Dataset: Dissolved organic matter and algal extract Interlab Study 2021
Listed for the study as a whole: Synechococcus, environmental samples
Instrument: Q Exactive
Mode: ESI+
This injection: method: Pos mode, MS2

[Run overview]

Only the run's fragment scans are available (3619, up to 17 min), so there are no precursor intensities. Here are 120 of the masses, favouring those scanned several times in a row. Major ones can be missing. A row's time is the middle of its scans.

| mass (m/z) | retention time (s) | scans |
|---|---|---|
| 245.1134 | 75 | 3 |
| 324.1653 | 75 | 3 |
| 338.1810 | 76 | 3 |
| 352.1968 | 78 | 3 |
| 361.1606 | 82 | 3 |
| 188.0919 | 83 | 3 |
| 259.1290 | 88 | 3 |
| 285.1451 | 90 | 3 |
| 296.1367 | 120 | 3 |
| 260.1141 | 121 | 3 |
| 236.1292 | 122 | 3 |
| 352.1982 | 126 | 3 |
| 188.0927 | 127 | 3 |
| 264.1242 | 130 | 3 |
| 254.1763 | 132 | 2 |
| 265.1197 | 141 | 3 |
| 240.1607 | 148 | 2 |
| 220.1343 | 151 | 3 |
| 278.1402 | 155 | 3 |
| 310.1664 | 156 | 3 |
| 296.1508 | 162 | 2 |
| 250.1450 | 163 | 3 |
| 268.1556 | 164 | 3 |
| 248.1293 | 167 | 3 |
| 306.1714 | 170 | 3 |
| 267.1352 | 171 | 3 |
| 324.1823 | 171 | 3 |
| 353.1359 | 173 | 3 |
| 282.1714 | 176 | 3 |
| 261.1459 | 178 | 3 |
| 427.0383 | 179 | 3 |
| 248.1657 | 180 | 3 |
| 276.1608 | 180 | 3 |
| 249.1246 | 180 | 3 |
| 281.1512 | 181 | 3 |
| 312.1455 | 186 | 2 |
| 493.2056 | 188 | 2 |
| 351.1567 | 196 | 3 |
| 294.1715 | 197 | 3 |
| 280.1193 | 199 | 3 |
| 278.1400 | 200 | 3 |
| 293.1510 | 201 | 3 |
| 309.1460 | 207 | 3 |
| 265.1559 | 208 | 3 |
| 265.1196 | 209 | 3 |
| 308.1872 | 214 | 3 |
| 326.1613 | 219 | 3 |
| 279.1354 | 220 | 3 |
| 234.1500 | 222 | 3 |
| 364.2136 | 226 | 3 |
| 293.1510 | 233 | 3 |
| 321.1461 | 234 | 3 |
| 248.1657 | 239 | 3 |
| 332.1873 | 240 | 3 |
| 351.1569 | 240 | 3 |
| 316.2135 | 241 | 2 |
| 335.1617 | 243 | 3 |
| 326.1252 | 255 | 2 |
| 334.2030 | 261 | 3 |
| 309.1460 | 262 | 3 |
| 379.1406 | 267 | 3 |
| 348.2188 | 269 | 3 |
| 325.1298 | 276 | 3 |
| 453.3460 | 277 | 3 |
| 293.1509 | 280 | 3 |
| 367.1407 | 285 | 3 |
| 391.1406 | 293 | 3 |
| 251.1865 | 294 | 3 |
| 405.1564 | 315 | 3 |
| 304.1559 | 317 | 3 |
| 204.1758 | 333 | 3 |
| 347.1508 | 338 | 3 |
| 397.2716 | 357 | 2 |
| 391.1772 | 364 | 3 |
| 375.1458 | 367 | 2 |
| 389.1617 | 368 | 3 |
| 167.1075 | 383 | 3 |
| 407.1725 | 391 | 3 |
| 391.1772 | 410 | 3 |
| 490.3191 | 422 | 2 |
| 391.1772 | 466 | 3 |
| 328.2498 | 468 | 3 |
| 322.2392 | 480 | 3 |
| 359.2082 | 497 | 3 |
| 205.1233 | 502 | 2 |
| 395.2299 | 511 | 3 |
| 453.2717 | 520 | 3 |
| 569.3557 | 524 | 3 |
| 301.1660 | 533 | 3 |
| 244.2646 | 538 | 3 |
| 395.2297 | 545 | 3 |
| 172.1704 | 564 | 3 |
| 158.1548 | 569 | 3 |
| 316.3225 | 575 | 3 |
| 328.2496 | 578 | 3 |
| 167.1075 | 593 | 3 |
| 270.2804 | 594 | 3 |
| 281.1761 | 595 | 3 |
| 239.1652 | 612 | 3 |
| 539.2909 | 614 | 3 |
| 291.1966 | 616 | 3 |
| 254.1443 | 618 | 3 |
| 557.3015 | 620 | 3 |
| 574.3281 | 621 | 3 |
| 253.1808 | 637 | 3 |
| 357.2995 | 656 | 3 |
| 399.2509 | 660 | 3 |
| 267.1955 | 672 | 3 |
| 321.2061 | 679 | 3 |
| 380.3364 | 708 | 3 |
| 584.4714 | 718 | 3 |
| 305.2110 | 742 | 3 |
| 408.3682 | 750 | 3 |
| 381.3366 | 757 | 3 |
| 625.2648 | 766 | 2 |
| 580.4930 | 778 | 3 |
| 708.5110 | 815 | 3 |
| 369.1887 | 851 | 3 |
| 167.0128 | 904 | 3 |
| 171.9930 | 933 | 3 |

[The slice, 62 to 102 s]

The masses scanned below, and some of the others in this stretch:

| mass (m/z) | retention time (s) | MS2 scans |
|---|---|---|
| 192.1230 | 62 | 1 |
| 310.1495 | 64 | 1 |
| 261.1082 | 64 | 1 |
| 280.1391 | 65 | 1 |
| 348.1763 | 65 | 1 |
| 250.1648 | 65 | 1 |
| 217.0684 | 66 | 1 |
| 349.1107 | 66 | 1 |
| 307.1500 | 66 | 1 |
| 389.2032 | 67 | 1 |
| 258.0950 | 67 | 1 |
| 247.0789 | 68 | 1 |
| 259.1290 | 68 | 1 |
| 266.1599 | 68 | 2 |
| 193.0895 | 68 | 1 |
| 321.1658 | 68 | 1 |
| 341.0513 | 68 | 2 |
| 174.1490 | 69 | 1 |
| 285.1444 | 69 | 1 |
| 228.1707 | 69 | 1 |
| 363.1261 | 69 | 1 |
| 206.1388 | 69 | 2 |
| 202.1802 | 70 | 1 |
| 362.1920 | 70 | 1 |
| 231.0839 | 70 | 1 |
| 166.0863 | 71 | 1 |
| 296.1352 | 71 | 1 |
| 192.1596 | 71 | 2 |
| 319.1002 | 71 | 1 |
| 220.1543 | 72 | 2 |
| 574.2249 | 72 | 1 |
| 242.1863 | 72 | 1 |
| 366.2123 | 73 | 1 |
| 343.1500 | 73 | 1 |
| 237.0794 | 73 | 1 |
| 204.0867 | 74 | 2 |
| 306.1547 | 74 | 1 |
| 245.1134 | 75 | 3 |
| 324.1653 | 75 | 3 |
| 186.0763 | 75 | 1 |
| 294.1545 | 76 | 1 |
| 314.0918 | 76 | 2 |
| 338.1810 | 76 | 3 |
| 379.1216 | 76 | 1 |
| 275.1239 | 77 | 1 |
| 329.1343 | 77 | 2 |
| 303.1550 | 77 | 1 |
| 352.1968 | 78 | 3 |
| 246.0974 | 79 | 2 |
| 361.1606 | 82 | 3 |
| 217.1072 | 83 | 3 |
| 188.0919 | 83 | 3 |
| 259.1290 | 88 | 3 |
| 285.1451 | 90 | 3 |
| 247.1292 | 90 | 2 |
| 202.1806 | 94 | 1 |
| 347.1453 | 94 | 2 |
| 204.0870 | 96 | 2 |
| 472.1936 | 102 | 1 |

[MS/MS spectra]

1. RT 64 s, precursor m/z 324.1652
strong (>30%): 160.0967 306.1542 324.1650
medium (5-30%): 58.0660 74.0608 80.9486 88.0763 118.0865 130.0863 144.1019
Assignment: Neutral losses: H2O to 306.1542, C6H12O6 to 144.1019. Fragments with one fitting formula: 118.0865 C5H12NO2+, 88.0763 C4H10NO+, 74.0608 C3H8NO+, 58.0660 C3H8N+.

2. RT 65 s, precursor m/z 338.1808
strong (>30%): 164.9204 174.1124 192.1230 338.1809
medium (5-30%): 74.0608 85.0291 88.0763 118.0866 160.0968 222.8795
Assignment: Tentative composition C14H28NO8+. This scan alone may not settle the call.

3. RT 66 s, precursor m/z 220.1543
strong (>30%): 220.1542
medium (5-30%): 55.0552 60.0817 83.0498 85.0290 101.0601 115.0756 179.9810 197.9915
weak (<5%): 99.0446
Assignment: Tentative composition C10H22NO4+. Confidence 0.89.
Peaks: m/z 55.0552 C4H7+ | m/z 60.0817 C3H10N+ | m/z 83.0498 C5H7O+ | m/z 85.0290 C4H5O2+ | m/z 99.0446 C5H7O2+ | m/z 101.0601 C5H9O2+ | m/z 115.0756 C6H11O2+ | m/z 220.1542 precursor

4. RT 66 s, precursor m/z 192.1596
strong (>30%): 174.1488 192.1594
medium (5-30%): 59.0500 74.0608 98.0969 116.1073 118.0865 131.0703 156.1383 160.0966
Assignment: Likely Triisopropanolamine, CC(O)CN(CC(C)O)CC(C)O (C9H21NO3, [M+H]+).

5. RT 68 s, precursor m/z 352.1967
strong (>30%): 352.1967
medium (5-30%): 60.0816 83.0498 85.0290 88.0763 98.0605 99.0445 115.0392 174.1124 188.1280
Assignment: Ion C15H30NO8+, likely [M+H]+ of C15H29NO8; structure open. This scan alone may not settle the call. Confidence 0.87.
Peaks: m/z 60.0816 C3H10N+ | m/z 83.0498 C5H7O+ | m/z 85.0290 C4H5O2+ | m/z 88.0763 C4H10NO+ | m/z 98.0605 C5H8NO+ | m/z 99.0445 C5H7O2+ | m/z 115.0392 C5H7O3+ | m/z 352.1967 precursor

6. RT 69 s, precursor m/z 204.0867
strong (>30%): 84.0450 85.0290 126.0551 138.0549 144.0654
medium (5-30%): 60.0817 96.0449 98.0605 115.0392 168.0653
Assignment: [M+H-H2O]+ of C8H15NO6; best candidate, uncertain: N-acetylglucosamine, CC(=O)NC1C(O)OC(CO)C(O)C1O. Confidence 0.56. Class: Organooxygen compounds.
Peaks: m/z 60.0817 C3H10N+ | m/z 84.0450 C4H6NO+ | m/z 85.0290 C4H5O2+ | m/z 96.0449 C5H6NO+ | m/z 98.0605 C5H8NO+ | m/z 115.0392 C5H7O3+ loss of C3H7NO2 | m/z 126.0551 C6H8NO2+ loss of C2H6O3 | m/z 138.0549 C7H8NO2+ | m/z 144.0654 C6H10NO3+ loss of C2H4O2
Ranked candidates: N-acetylglucosamine, CC(=O)NC1C(O)OC(CO)C(O)C1O as [M+H-H2O]+: 56% | N-Acetyl-glucopyranosylamine, CC(=O)NC1OC(CO)C(O)C(O)C1O as [M+H-H2O]+: 9% | CC1=NC2C(O1)OC(CO)C(O)C2O as [M+H]+: 3% | other: 32%

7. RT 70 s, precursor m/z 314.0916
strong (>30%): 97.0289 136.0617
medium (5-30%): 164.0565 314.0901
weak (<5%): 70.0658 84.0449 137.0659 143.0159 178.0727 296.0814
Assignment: Formula C11H15N5O4S, ion [M+H]+. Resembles 5'-Deoxy-5'-(methylsulfinyl)adenosine (CS(=O)CC1OC(n2cnc3c(N)ncnc32)C(O)C1O) but not peak for peak; possibly an isomer. Belongs to Nucleosides, nucleotides, and analogues / 5'-deoxyribonucleosides.
Peaks: m/z 70.0658 C4H8N+ | m/z 97.0289 C5H5O2+ | m/z 178.0727 C7H8N5O+ | m/z 314.0901 precursor

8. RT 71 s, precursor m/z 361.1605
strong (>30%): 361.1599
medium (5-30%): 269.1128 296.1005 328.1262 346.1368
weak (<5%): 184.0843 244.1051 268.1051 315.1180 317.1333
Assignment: Ranked ion formulas (unconfirmed): C19H25N2O3S+, score 0.14. Neutral losses: C2H6O to 315.1180.

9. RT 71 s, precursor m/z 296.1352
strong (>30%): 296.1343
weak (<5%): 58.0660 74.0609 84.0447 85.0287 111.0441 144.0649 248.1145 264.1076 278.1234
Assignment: Ion C11H22NO8+, likely [M+H]+ of C11H21NO8; structure open. This scan alone may not settle the call. Confidence 0.78.
Peaks: m/z 58.0660 C3H8N+ | m/z 74.0609 C3H8NO+ | m/z 84.0447 C4H6NO+ | m/z 85.0287 C4H5O2+ | m/z 111.0441 C6H7O2+ | m/z 248.1145 C10H18NO6+ loss of CH4O2 | m/z 296.1343 precursor

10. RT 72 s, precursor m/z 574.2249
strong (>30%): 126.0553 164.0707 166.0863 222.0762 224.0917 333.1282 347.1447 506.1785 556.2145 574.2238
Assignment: Formula only (level 4): C26H29F2N7O6, [M+H]+.
Peaks: m/z 126.0553 C6H8NO2+ | m/z 506.1785 C25H22F2N7O3+ | m/z 556.2145 C26H28F2N7O5+ loss of H2O | m/z 574.2238 precursor

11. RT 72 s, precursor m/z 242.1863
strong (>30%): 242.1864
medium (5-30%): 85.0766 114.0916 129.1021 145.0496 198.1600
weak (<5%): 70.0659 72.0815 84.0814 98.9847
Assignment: Fragments with one fitting formula: 85.0766 C4H9N2+, 84.0814 C5H10N+, 72.0815 C4H10N+, 70.0659 C4H8N+.

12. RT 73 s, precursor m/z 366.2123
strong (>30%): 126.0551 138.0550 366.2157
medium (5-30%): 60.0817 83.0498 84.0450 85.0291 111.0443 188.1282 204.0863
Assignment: Ion C16H32NO8+, likely [M+H]+ of C16H31NO8; structure open. Confidence 0.70.
Peaks: m/z 60.0817 C3H10N+ | m/z 83.0498 C5H7O+ | m/z 84.0450 C4H6NO+ | m/z 85.0291 C4H5O2+ | m/z 111.0443 C6H7O2+ | m/z 126.0551 C6H8NO2+ | m/z 138.0550 C7H8NO2+ | m/z 366.2157 precursor

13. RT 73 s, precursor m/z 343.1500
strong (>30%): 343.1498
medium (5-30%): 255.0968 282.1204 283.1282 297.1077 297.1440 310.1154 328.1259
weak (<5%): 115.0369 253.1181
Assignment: Neutral losses: CH2O2 to 297.1440, C2H6O to 297.1077, C2H4O2 to 283.1282.

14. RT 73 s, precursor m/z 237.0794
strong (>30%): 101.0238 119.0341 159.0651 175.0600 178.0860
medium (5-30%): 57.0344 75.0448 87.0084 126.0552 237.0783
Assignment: Fragments with one fitting formula: 101.0238 C4H5O3+, 87.0084 C3H3O3+, 75.0448 C3H7O2+, 57.0344 C3H5O+.

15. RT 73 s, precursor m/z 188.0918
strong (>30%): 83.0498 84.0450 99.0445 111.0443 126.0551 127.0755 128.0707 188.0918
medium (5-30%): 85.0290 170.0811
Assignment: Ion formula C8H14NO4+; adduct and structure open. Confidence 0.92.
Peaks: m/z 83.0498 C5H7O+ | m/z 84.0450 C4H6NO+ | m/z 85.0290 C4H5O2+ | m/z 99.0445 C5H7O2+ loss of C3H7NO2 | m/z 111.0443 C6H7O2+ loss of C2H7NO2 | m/z 126.0551 C6H8NO2+ loss of C2H6O2 | m/z 127.0755 C7H11O2+ loss of CH3NO2 | m/z 128.0707 C6H10NO2+ loss of C2H4O2 | m/z 188.0918 precursor

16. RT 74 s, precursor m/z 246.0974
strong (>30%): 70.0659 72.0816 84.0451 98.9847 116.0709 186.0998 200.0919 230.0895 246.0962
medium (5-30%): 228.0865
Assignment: Ion formula C10H16NO6+; adduct and structure open. Confidence 0.93.
Peaks: m/z 70.0659 C4H8N+ | m/z 72.0816 C4H10N+ | m/z 84.0451 C4H6NO+ | m/z 116.0709 C5H10NO2+ | m/z 246.0962 precursor

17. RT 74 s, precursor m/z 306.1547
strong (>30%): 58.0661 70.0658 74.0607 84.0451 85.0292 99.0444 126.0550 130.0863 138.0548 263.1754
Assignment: Ion formula C13H24NO7+; adduct and structure open. Confidence 0.99.
Peaks: m/z 58.0661 C3H8N+ | m/z 70.0658 C4H8N+ | m/z 74.0607 C3H8NO+ | m/z 84.0451 C4H6NO+ | m/z 85.0292 C4H5O2+ | m/z 99.0444 C5H7O2+ | m/z 126.0550 C6H8NO2+ | m/z 130.0863 C6H12NO2+ | m/z 138.0548 C7H8NO2+

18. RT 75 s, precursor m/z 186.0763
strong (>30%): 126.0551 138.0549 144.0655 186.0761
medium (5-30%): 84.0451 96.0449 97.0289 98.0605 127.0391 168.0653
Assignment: Comes out with scan 6, and together they fit one molecule, C8H15NO6, as [M+H-H2O]+ there and [M+H-2H2O]+ here. So this ion is probably C8H12NO4+.
Peaks: m/z 84.0451 C4H6NO+ | m/z 96.0449 C5H6NO+ loss of C3H6O3 | m/z 97.0289 C5H5O2+ loss of C3H7NO2 | m/z 98.0605 C5H8NO+ loss of C3H4O3 | m/z 126.0551 C6H8NO2+ loss of C2H4O2 | m/z 127.0391 C6H7O3+ loss of C2H5NO | m/z 138.0549 C7H8NO2+ loss of CH4O2 | m/z 144.0655 C6H10NO3+ loss of C2H2O | m/z 186.0761 precursor

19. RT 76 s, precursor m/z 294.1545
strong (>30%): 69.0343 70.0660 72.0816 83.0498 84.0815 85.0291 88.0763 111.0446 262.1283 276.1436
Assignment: Ion C12H24NO7+, likely [M+H]+ of C12H23NO7; structure open. Confidence 0.92.
Peaks: m/z 69.0343 C4H5O+ | m/z 70.0660 C4H8N+ | m/z 72.0816 C4H10N+ | m/z 83.0498 C5H7O+ | m/z 84.0815 C5H10N+ | m/z 85.0291 C4H5O2+ | m/z 88.0763 C4H10NO+ | m/z 111.0446 C6H7O2+

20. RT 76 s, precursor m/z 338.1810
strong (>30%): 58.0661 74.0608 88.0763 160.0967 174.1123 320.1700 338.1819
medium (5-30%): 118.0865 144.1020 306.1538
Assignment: Ion C14H28NO8+, likely [M+H]+ of C14H27NO8; structure open. Confidence 0.91. Class: Organooxygen compounds.
Peaks: m/z 58.0661 C3H8N+ | m/z 74.0608 C3H8NO+ | m/z 88.0763 C4H10NO+ | m/z 118.0865 C5H12NO2+ | m/z 144.1020 C7H14NO2+ | m/z 338.1819 precursor

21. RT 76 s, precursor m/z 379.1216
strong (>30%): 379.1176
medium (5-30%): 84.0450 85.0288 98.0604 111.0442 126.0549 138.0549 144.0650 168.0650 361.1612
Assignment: Fragments with one fitting formula: 85.0288 C4H5O2+, 84.0450 C4H6NO+.

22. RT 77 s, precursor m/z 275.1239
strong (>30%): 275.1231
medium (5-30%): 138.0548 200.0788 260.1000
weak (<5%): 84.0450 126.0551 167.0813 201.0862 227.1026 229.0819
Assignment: Neutral losses: C2H6O to 229.0819. Fragments with one fitting formula: 84.0450 C4H6NO+.

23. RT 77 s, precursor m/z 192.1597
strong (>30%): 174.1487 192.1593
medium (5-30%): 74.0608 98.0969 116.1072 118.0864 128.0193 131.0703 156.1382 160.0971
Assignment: Ion C9H22NO3+, likely [M+H]+ of C9H21NO3; structure open.

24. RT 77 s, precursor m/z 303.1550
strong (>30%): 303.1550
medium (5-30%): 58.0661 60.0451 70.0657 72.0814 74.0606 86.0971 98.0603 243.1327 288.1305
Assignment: Tentative composition C13H23N2O6+. This scan alone may not settle the call. Confidence 0.58.
Peaks: m/z 58.0661 C3H8N+ | m/z 60.0451 C2H6NO+ | m/z 70.0657 C4H8N+ | m/z 72.0814 C4H10N+ | m/z 74.0606 C3H8NO+ | m/z 86.0971 C5H12N+ | m/z 98.0603 C5H8NO+ | m/z 303.1550 precursor

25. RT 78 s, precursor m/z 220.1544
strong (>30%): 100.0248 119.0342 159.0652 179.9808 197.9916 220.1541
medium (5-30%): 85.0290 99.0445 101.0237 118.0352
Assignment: Unknown.

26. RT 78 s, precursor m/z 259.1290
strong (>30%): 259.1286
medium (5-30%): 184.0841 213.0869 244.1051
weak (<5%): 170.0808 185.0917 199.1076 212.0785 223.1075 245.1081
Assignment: Neutral losses: 2 H2O to 223.1075, C2H6O to 213.0869.

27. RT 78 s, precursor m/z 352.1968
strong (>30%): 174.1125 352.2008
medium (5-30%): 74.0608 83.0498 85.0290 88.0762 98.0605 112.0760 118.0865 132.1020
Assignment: Ion C15H30NO8+, likely [M+H]+ of C15H29NO8; structure open. Confidence 0.96. Class: Organooxygen compounds.
Peaks: m/z 74.0608 C3H8NO+ | m/z 83.0498 C5H7O+ | m/z 85.0290 C4H5O2+ | m/z 88.0762 C4H10NO+ | m/z 98.0605 C5H8NO+ | m/z 112.0760 C6H10NO+ | m/z 118.0865 C5H12NO2+ | m/z 132.1020 C6H14NO2+ | m/z 352.2008 precursor

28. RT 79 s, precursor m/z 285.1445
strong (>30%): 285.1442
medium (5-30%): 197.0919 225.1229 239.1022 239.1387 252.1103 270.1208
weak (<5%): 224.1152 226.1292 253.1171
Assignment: Neutral losses: CH2O2 to 239.1387, C2H6O to 239.1022, C2H4O2 to 225.1229.

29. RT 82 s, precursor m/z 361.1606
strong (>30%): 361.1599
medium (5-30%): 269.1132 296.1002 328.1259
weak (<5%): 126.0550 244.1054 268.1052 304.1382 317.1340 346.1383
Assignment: Ranked ion formulas (unconfirmed): C19H25N2O3S+, score 0.11.

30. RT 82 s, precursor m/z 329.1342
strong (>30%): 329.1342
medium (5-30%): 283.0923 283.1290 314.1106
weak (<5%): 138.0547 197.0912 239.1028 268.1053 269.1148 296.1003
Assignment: Neutral losses: CH2O2 to 283.1290, C2H6O to 283.0923, C5H8O4 to 197.0912.

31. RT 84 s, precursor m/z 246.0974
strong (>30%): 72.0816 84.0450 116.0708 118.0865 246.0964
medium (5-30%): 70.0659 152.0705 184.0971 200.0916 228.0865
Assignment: Ranked ion formulas (unconfirmed): C10H16NO6+, score 0.89. If right, neutral C10H15NO6, [M+H]+. If C10H16NO6+: fragment formulas: 184.0971 C9H14NO3+, 118.0865 C5H12NO2+, 116.0708 C5H10NO2+, 84.0450 C4H6NO+, 72.0816 C4H10N+, 70.0659 C4H8N+. Neutral losses: H2O to 228.0865, CH2O2 to 200.0916, C6H10O5 to 84.0450.

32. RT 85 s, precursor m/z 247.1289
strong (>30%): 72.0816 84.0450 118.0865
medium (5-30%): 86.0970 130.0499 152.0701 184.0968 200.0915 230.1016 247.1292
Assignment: [M+H]+ of C10H18N2O5; best candidate, uncertain: gamma-glutamylvaline, CC(C)C(NC(=O)CCC(N)C(=O)O)C(=O)O. Confidence 0.67. Class: Carboxylic acids and derivatives.
Peaks: m/z 72.0816 C4H10N+ | m/z 84.0450 C4H6NO+ | m/z 86.0970 C5H12N+ | m/z 118.0865 C5H12NO2+ | m/z 130.0499 C5H8NO3+ | m/z 247.1292 precursor
Ranked candidates for C10H18N2O5 [M+H]+: gamma-glutamylvaline, CC(C)C(NC(=O)CCC(N)C(=O)O)C(=O)O: 67% | 2-amino-5-[[(1S)-1-carboxybutyl]amino]-5-oxopentanoic acid, CCCC(NC(=O)CCC(N)C(=O)O)C(=O)O: 4% | other: 29%

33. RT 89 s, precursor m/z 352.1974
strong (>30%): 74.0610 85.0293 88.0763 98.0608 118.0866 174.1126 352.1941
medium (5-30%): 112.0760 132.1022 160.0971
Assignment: Fragments with one fitting formula: 118.0866 C5H12NO2+, 98.0608 C5H8NO+, 88.0763 C4H10NO+, 85.0293 C4H5O2+, 74.0610 C3H8NO+.

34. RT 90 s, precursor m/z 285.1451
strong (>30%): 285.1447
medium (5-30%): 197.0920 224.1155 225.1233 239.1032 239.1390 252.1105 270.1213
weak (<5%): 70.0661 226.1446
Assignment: Likely Palythene, CC=CNC1=C(OC)C(=NCC(=O)O)CC(O)(CO)C1 (C13H20N2O5, [M+H]+).

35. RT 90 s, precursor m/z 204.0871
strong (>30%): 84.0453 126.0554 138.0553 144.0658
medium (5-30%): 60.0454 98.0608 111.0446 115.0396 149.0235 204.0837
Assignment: [M+H-H2O]+ of C8H15NO6; probably N-acetylglucosamine, CC(=O)NC1C(O)OC(CO)C(O)C1O or a near isomer. Confidence 0.74. Class: Organooxygen compounds.
Peaks: m/z 60.0454 C2H6NO+ | m/z 84.0453 C4H6NO+ | m/z 98.0608 C5H8NO+ | m/z 111.0446 C6H7O2+ loss of C2H7NO3 | m/z 115.0396 C5H7O3+ loss of C3H7NO2 | m/z 126.0554 C6H8NO2+ loss of C2H6O3 | m/z 138.0553 C7H8NO2+ | m/z 144.0658 C6H10NO3+ loss of C2H4O2
Ranked candidates for C8H15NO6 [M+H-H2O]+: N-acetylglucosamine, CC(=O)NC1C(O)OC(CO)C(O)C1O: 39% | N-Acetyl-D-Mannosamine, CC(=O)NC(C=O)C(O)C(O)C(O)CO: 5% | other: 56%

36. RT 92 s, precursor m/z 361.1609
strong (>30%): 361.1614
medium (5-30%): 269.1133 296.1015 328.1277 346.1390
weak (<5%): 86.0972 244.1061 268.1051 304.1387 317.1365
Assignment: Ion C15H25N2O8+, likely [M+H]+ of C15H24N2O8; structure open. Confidence 0.81.
Peaks: m/z 86.0972 C5H12N+ | m/z 244.1061 C10H16N2O5+• | m/z 268.1051 C9H18NO8+ loss of C6H7N | m/z 296.1015 C13H16N2O6+• | m/z 317.1365 C13H21N2O7+ loss of C2H4O | m/z 328.1277 C14H20N2O7+• | m/z 346.1390 C14H22N2O8+• | m/z 361.1614 precursor

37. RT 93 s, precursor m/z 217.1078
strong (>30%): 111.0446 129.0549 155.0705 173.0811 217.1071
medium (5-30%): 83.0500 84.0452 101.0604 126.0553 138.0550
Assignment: Tentatively Lactone G (AA-DEG), O=C1CCCCC(=O)OCCOCCO1 or a related isomer (C10H16O5, [M+H]+). Confidence 0.60.
Peaks: m/z 83.0500 C5H7O+ | m/z 101.0604 C5H9O2+ | m/z 111.0446 C6H7O2+ | m/z 129.0549 C6H9O3+ loss of C4H8O2 | m/z 155.0705 C8H11O3+ loss of C2H6O2 | m/z 173.0811 C8H13O4+ loss of C2H4O | m/z 217.1071 precursor
Ranked candidates for C10H16O5 [M+H]+: Lactone G (AA-DEG), O=C1CCCCC(=O)OCCOCCO1: 35% | other: 65%

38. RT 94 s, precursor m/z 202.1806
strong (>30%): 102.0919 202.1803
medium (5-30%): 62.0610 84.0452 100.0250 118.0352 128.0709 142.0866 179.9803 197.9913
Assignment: Ion C11H24NO2+, likely [M+H]+ of C11H23NO2; structure open. Confidence 0.84.
Peaks: m/z 62.0610 C2H8NO+ | m/z 84.0452 C4H6NO+ | m/z 102.0919 C5H12NO+ | m/z 202.1803 precursor
Ranked candidates for C11H23NO2 [M+H]+: 4-Hydroxy-1-(2-hydroxyethyl)-2,2,6,6-tetramethylpiperidine, CC1(C)CC(O)CC(C)(C)N1CCO: 11% | other: 89%

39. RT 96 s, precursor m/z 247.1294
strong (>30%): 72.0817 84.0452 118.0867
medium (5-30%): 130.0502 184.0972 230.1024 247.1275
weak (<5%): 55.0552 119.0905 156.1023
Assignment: Likely gamma-glutamylvaline, CC(C)C(NC(=O)CCC(N)C(=O)O)C(=O)O (C10H18N2O5, [M+H]+). Confidence 0.71. Class: Carboxylic acids and derivatives.
Peaks: m/z 72.0817 C4H10N+ valine immonium | m/z 84.0452 C4H6NO+ | m/z 118.0867 C5H12NO2+ (piece *NC(C(=O)O)C(C)C) | m/z 130.0502 C5H8NO3+ (piece *C(=O)CCC(N)C(=O)O) | m/z 156.1023 C8H14NO2+ loss of C2H5NO3 | m/z 184.0972 C9H14NO3+ loss of CH5NO2 | m/z 247.1275 precursor
Ranked candidates for C10H18N2O5 [M+H]+: gamma-glutamylvaline, CC(C)C(NC(=O)CCC(N)C(=O)O)C(=O)O: 71% | 2-amino-5-[[(1S)-1-carboxybutyl]amino]-5-oxopentanoic acid, CCCC(NC(=O)CCC(N)C(=O)O)C(=O)O: 4% | other: 25%

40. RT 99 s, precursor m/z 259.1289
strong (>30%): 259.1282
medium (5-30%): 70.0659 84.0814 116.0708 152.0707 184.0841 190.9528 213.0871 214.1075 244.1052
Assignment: Neutral losses: CH3NO to 214.1075, C2H6O to 213.0871. Fragments with one fitting formula: 116.0708 C5H10NO2+, 84.0814 C5H10N+, 70.0659 C4H8N+.

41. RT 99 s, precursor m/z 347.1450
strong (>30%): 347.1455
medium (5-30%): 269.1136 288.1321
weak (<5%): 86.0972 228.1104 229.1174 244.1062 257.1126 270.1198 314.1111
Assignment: Ion C14H23N2O8+, likely [M+H]+ of C14H22N2O8; structure open. Confidence 0.92. Class: Carboxylic acids and derivatives.
Peaks: m/z 86.0972 C5H12N+ | m/z 228.1104 C7H18NO7+ | m/z 244.1062 C10H16N2O5+• | m/z 269.1136 C12H17N2O5+ loss of C2H6O3 | m/z 270.1198 C9H20NO8+ loss of C5H3N | m/z 288.1321 C12H20N2O6+• | m/z 314.1111 C13H18N2O7+• | m/z 347.1455 precursor
Ranked candidates for C14H22N2O8 [M+H]+: Porphyra-334, COC1=C(NC(C(=O)O)C(C)O)CC(O)(CO)CC1=NCC(=O)O: 12% | other: 88%

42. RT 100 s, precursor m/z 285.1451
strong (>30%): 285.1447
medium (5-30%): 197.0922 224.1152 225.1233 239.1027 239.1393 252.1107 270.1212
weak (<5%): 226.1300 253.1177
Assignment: Tentative composition C13H21N2O5+. Possibly formed in the source.

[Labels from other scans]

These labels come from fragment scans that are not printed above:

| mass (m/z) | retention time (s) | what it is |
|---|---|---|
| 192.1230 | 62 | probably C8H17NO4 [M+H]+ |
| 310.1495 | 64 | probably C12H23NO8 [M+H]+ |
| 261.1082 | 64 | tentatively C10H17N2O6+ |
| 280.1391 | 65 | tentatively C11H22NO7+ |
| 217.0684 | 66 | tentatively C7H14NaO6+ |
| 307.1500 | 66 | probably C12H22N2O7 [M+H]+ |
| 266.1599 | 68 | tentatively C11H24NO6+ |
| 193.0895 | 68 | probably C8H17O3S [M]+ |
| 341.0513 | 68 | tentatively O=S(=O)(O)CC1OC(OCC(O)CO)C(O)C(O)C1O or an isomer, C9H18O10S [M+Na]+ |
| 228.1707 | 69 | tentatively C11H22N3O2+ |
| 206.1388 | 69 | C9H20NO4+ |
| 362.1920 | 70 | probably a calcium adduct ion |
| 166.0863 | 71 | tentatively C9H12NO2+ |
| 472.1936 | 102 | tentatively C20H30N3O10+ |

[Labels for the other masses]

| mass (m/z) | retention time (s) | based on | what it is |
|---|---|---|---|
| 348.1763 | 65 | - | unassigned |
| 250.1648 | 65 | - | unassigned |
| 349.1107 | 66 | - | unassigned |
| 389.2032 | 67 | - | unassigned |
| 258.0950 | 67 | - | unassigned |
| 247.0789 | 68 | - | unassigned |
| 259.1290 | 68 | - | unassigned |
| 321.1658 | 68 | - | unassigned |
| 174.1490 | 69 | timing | probably [M+H-H2O]+ of the molecule that gives 192.1596 (likely Triisopropanolamine), usually a lab contaminant |
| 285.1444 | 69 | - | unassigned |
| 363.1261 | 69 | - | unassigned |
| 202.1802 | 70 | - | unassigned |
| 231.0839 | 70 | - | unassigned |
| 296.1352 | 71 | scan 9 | probably C11H21NO8 [M+H]+ |
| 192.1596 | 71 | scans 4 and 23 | likely Triisopropanolamine, C9H21NO3 [M+H]+, usually a lab contaminant |
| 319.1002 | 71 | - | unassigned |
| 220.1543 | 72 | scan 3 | tentatively C10H22NO4+ |
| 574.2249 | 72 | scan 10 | probably C26H29F2N7O6 [M+H]+ |
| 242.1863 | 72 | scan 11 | unassigned |
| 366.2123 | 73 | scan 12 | probably C16H31NO8 [M+H]+ |
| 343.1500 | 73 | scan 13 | unassigned |
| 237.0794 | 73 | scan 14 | unassigned |
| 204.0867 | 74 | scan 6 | tentatively N-acetylglucosamine, C8H15NO6 [M+H-H2O]+ |
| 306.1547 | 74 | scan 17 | C13H24NO7+ |
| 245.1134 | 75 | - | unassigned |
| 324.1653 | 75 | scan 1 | unassigned |
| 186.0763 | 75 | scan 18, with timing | probably [M+H-2H2O]+ of the molecule that gives 204.0867 (tentatively N-acetylglucosamine) |
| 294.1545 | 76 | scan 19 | probably C12H23NO7 [M+H]+ |
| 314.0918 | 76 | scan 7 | tentatively 5'-Deoxy-5'-(methylsulfinyl)adenosine or an isomer, C11H15N5O4S [M+H]+ |
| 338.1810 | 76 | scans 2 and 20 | probably C14H27NO8 [M+H]+ |
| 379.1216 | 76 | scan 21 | unassigned |
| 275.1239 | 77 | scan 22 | unassigned |
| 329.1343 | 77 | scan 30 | unassigned |
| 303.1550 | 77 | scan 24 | tentatively C13H23N2O6+ |
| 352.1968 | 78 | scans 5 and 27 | probably C15H29NO8 [M+H]+ |
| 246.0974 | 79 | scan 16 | C10H16NO6+ |
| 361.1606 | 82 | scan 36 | probably C15H24N2O8 [M+H]+ |
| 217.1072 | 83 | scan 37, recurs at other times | tentatively Lactone G (AA-DEG) or an isomer, C10H16O5 [M+H]+, usually a lab contaminant (perhaps background, or a peak's tail) |
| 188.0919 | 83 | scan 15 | C8H14NO4+ |
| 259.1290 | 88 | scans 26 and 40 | unassigned |
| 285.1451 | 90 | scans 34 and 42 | likely Palythene, C13H20N2O5 [M+H]+ |
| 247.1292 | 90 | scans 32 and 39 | likely gamma-glutamylvaline, C10H18N2O5 [M+H]+ |
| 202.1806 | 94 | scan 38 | probably C11H23NO2 [M+H]+ |
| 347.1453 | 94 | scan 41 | probably C14H22N2O8 [M+H]+ |
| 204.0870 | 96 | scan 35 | likely N-acetylglucosamine or an isomer, C8H15NO6 [M+H-H2O]+ |

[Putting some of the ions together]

- At 71 s, 2 masses probably come from one molecule, likely Triisopropanolamine (C9H21NO3), usually a lab contaminant: 192.1596 [M+H]+ and 174.1490 [M+H-H2O]+.
- At 74 s, 2 masses probably come from one molecule, tentatively N-acetylglucosamine (C8H15NO6): 204.0867 [M+H-H2O]+ and 186.0763 [M+H-2H2O]+.